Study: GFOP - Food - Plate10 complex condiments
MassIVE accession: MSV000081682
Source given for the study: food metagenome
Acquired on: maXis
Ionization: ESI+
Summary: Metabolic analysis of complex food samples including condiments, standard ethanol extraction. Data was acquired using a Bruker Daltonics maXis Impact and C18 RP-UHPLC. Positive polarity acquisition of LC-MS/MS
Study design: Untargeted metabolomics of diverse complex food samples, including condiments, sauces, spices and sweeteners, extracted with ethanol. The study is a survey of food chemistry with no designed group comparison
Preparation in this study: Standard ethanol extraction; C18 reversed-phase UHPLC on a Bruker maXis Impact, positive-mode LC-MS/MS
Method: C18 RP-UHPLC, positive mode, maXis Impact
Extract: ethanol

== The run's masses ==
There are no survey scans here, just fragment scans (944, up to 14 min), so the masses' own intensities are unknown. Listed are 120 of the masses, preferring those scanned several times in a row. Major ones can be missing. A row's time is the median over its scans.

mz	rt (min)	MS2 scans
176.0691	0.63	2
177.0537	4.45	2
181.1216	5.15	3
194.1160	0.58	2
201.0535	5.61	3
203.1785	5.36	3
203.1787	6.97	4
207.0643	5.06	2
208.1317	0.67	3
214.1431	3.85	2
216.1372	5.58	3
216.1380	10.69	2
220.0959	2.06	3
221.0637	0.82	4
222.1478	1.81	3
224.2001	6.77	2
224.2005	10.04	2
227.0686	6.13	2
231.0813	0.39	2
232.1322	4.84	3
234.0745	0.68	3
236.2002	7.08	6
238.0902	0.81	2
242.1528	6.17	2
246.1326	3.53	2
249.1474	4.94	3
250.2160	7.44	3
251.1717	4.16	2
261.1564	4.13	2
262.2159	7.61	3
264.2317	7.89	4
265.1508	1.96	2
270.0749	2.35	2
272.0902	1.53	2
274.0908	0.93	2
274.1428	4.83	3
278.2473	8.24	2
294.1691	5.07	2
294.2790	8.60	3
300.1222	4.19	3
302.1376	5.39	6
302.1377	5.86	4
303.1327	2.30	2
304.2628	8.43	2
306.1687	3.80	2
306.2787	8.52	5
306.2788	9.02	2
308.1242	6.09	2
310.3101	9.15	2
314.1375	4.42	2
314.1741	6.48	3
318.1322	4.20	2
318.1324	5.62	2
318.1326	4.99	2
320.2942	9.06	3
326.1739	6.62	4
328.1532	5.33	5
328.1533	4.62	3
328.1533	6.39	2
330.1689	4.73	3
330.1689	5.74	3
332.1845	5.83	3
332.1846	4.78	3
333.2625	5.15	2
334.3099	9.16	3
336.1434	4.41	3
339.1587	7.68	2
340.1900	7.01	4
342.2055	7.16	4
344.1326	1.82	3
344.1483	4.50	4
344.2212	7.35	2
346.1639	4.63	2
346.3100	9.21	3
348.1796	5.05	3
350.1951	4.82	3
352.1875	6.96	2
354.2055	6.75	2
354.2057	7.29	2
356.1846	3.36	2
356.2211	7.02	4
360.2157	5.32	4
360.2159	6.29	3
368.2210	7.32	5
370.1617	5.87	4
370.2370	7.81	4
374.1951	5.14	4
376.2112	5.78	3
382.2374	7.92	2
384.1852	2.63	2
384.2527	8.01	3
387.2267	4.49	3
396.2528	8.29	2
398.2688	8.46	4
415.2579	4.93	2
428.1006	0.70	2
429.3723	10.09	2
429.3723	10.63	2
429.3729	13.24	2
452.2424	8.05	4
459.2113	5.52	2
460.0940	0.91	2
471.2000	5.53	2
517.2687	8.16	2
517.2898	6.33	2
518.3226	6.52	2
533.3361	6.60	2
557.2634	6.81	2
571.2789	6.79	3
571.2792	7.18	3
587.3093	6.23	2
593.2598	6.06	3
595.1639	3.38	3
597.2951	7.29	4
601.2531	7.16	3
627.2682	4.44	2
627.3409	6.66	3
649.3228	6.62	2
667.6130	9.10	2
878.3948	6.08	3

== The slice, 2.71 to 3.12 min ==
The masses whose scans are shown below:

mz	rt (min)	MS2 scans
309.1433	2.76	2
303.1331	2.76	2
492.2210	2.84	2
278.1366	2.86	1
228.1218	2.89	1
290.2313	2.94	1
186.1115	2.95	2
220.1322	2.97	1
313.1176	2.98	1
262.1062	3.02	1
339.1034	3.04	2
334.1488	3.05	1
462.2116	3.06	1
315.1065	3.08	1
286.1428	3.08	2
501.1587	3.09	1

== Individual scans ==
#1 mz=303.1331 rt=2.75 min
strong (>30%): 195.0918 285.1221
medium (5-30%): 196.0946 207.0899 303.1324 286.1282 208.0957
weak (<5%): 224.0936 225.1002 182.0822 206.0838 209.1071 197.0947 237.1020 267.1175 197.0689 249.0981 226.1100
Tentatively Aspergillspin B, OCC(O)C(O)CC(O)c1nccc2c1[nH]c1ccccc12 (C16H18N2O4, [M+H]+). Class: Harmala alkaloids.
Candidates for C16H18N2O4 [M+H]+, with the chance of each:
  Aspergillspin B, OCC(O)C(O)CC(O)c1nccc2c1[nH]c1ccccc12, p=63%
  other, p=37%
Assigned peaks:
  303.1324 C16H19N2O4+ precursor
  285.1221 C16H17N2O3+
  225.1002 C14H13N2O+
  207.0899 C14H11N2+
  195.0918 C13H11N2+

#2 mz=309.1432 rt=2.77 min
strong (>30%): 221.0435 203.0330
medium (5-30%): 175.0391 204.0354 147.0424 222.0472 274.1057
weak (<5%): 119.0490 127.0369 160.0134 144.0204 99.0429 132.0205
Tentative composition C15H21N2O5+. This spectrum alone may not be enough to confirm it.
Assigned peaks:
  274.1057 C15H16NO4+
  221.0435 C11H9O5+
  175.0391 C10H7O3+
  147.0424 C9H7O2+
  119.0490 C8H7O+

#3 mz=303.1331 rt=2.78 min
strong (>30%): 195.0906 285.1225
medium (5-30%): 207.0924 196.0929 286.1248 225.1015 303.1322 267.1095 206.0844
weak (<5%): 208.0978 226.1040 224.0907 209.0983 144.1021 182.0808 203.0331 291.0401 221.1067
Tentatively Aspergillspin B, OCC(O)C(O)CC(O)c1nccc2c1[nH]c1ccccc12 (C16H18N2O4, [M+H]+). Class: Harmala alkaloids.
Candidates for C16H18N2O4 [M+H]+, with the chance of each:
  Aspergillspin B, OCC(O)C(O)CC(O)c1nccc2c1[nH]c1ccccc12, p=63%
  other, p=37%
Assigned peaks:
  303.1322 C16H19N2O4+ precursor
  285.1225 C16H17N2O3+
  225.1015 C14H13N2O+
  195.0906 C13H11N2+

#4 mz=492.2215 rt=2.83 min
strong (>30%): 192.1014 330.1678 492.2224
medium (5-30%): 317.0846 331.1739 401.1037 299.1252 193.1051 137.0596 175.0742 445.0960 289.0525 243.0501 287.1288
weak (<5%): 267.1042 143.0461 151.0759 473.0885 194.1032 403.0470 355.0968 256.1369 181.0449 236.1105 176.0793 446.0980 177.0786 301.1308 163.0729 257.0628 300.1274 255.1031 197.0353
Likely formula C25H33NO9 ([M+H]+, ion C25H34NO9+). Class: Isoquinolines and derivatives.
Assigned peaks:
  492.2224 C25H34NO9+ precursor
  330.1678 C19H24NO4+
  317.0846 C13H17O9+
  299.1252 C18H19O4+
  289.0525 C11H13O9+
  243.0501 C10H11O7+
  192.1014 C11H14NO2+
  175.0742 C11H11O2+
  137.0596 C8H9O2+

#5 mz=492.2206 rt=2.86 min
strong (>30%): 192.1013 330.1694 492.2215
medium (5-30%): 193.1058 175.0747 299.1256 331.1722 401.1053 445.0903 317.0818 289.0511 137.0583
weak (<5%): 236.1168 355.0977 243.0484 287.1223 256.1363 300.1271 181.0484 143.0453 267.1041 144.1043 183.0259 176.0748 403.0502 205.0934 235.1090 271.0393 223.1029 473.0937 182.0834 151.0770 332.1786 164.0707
Likely formula C25H33NO9 ([M+H]+, ion C25H34NO9+). Class: Isoquinolines and derivatives.
Assigned peaks:
  492.2215 C25H34NO9+ precursor
  330.1694 C19H24NO4+
  299.1256 C18H19O4+
  192.1013 C11H14NO2+
  175.0747 C11H11O2+
  137.0583 C8H9O2+

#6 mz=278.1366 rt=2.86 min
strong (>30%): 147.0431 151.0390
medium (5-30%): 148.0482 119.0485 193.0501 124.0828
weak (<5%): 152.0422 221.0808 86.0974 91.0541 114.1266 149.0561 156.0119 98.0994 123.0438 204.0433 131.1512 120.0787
Tentative formulas, best first: C15H20NO4+, score 0.29. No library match.

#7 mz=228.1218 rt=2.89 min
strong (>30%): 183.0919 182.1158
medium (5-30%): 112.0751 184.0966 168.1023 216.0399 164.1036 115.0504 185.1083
Tentative composition C11H18NO4+.

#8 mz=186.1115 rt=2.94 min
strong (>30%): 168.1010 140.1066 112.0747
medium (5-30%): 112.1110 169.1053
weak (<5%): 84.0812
Likely formula C9H15NO3 ([M+H]+, ion C9H16NO3+).
Candidates for C9H15NO3 [M+H]+, with the chance of each:
  4-oxo-4-piperidin-1-ylbutanoic acid, O=C(O)CCC(=O)N1CCCCC1, p=35%
  other, p=65%
Assigned peaks:
  168.1010 C9H14NO2+
  140.1066 C8H14NO+
  112.1110 C7H14N+
  112.0747 C6H10NO+
  84.0812 C5H10N+

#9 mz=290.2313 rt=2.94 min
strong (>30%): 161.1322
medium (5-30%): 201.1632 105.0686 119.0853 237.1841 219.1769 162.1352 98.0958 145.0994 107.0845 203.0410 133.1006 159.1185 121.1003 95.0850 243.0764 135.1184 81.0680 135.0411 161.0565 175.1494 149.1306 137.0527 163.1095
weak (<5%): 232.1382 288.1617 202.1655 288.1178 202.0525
Tentative composition C15H32NO4+. Class: Prenol lipids.
Assigned peaks:
  237.1841 C15H25O2+
  201.1632 C15H21+
  161.1322 C12H17+
  133.1006 C10H13+
  121.1003 C9H13+
  119.0853 C9H11+
  107.0845 C8H11+
  105.0686 C8H9+
  98.0958 C6H12N+
  95.0850 C7H11+

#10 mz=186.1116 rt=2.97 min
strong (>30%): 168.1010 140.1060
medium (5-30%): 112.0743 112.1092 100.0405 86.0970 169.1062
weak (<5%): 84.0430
Likely formula C9H15NO3 ([M+H]+, ion C9H16NO3+).
Candidates for C9H15NO3 [M+H]+, with the chance of each:
  4-oxo-4-piperidin-1-ylbutanoic acid, O=C(O)CCC(=O)N1CCCCC1, p=35%
  other, p=65%
Assigned peaks:
  168.1010 C9H14NO2+
  140.1060 C8H14NO+
  112.0743 C6H10NO+
  86.0970 C5H12N+

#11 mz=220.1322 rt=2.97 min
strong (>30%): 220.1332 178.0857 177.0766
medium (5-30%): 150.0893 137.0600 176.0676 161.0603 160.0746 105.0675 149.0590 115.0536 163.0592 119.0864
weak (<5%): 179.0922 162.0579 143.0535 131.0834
Tentative composition C13H18NO2+.

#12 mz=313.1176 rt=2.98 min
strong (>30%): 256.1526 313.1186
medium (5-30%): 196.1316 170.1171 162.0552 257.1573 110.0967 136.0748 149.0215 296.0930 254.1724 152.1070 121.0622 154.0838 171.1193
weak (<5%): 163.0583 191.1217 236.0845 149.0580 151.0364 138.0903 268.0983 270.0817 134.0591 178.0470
Fragments with one fitting formula: 170.1171 C9H16NO2+, 152.1070 C9H14NO+, 110.0967 C7H12N+. Formula: undetermined. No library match.

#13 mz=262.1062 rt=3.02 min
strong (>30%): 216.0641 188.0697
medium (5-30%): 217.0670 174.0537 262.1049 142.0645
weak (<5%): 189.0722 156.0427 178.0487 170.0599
The ion is C14H16NO4+.
Assigned peaks:
  262.1049 C14H16NO4+ precursor
  216.0641 C12H10NO3+
  188.0697 C11H10NO2+
  174.0537 C10H8NO2+
  142.0645 C10H8N+

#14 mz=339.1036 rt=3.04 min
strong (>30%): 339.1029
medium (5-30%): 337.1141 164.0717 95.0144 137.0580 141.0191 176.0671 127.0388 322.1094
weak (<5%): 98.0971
The ion is C14H20NaO8+. Another ion of the same compound would help confirm this.

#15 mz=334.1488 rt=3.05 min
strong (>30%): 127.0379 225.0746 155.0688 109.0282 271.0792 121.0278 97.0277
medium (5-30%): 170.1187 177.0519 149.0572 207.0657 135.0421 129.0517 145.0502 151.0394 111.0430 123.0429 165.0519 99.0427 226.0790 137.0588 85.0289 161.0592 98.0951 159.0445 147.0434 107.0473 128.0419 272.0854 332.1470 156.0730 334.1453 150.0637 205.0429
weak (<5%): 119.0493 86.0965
Likely formula C14H20O8 ([M+NH4]+, ion C14H24NO8+).
Assigned peaks:
  334.1453 C14H24NO8+ precursor
  271.0792 C12H15O7+
  225.0746 C11H13O5+
  161.0592 C10H9O2+
  155.0688 C8H11O3+
  147.0434 C9H7O2+
  137.0588 C8H9O2+
  127.0379 C6H7O3+
  123.0429 C7H7O2+
  121.0278 C7H5O2+
  119.0493 C8H7O+
  111.0430 C6H7O2+
  109.0282 C6H5O2+
  99.0427 C5H7O2+
  97.0277 C5H5O2+
  85.0289 C4H5O2+

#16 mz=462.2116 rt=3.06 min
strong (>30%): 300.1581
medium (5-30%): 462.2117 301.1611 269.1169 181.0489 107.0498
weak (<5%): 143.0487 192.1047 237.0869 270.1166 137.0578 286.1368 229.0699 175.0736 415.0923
Likely formula C24H31NO8 ([M+H]+, ion C24H32NO8+). Class: Isoquinolines and derivatives.
Assigned peaks:
  462.2117 C24H32NO8+ precursor
  300.1581 C18H22NO3+
  269.1169 C17H17O3+
  181.0489 C9H9O4+

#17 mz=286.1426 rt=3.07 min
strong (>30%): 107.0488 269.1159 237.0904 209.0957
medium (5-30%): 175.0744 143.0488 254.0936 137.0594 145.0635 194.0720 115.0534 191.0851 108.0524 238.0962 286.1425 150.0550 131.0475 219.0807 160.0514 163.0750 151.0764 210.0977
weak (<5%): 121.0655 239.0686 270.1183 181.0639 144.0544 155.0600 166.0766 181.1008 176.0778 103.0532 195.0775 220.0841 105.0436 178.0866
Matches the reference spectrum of Coclaurine. Formula C17H19NO3, ion [M+H]+, structure COc1cc2c(cc1O)C(Cc1ccc(O)cc1)NCC2. Belongs to Organoheterocyclic compounds > Isoquinolines and derivatives.
Assigned peaks:
  286.1425 C17H20NO3+ precursor
  269.1159 C17H17O3+
  254.0936 C16H14O3+•
  237.0904 C16H13O2+
  209.0957 C15H13O+
  194.0720 C14H10O+•
  191.0851 C15H11+
  181.1008 C14H13+
  181.0639 C13H9O+
  175.0744 C11H11O2+
  163.0750 C10H11O2+
  145.0635 C10H9O+
  143.0488 C10H7O+
  137.0594 C8H9O2+
  131.0475 C9H7O+
  115.0534 C9H7+
  107.0488 C7H7O+ hydroxybenzyl
  103.0532 C8H7+

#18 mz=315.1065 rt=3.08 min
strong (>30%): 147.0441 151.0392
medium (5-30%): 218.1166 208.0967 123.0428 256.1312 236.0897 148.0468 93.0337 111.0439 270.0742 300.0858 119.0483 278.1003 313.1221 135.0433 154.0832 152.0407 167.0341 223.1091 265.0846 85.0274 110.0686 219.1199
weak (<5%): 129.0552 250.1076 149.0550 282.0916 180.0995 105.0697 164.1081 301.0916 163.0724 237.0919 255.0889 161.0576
Tentative composition C14H19O8+.
Assigned peaks:
  151.0392 C8H7O3+
  147.0441 C9H7O2+
  123.0428 C7H7O2+
  119.0483 C8H7O+
  111.0439 C6H7O2+
  105.0697 C8H9+
  93.0337 C6H5O+
  85.0274 C4H5O2+

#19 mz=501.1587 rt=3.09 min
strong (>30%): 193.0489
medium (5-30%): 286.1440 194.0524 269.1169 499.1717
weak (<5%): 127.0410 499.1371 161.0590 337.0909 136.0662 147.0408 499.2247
Tentative composition C22H29O13+.
Candidates for C22H28O13 [M+H]+, with the chance of each:
  COc1cc2ccc(=O)oc2cc1OC1OC(COC2OC(C)C(O)C(O)C2O)C(O)C(O)C1O, p=13%
  COc1cc(OC2OC(COC3OC(C)C(O)C(O)C3O)C(O)C(O)C2O)c2oc(=O)ccc2c1, p=12%
  other, p=75%
Assigned peaks:
  269.1169 C17H17O3+
  193.0489 C10H9O4+

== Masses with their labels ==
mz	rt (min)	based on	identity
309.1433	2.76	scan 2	tentatively C15H21N2O5+
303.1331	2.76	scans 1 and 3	tentatively Aspergillspin B, C16H18N2O4 [M+H]+
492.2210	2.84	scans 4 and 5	probably C25H33NO9 [M+H]+
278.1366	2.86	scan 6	unassigned
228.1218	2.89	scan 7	tentatively C11H18NO4+
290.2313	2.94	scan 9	tentatively C15H32NO4+
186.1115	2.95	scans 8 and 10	probably C9H15NO3 [M+H]+
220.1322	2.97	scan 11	tentatively C13H18NO2+
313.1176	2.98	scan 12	unassigned
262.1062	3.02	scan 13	C14H16NO4+
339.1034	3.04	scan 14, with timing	probably [M+Na]+ of the molecule that gives 334.1488 (C14H20O8)
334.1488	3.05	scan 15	probably C14H20O8 [M+NH4]+
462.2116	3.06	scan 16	probably C24H31NO8 [M+H]+
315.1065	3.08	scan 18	tentatively C14H19O8+
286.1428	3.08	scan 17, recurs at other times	putatively Coclaurine, C17H19NO3 [M+H]+ (perhaps background, or a peak's tail)
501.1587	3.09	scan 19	tentatively C22H29O13+

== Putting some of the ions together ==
- At 3.05 min, 2 masses probably come from one molecule, C14H20O8: 334.1488 [M+NH4]+ and 339.1034 [M+Na]+.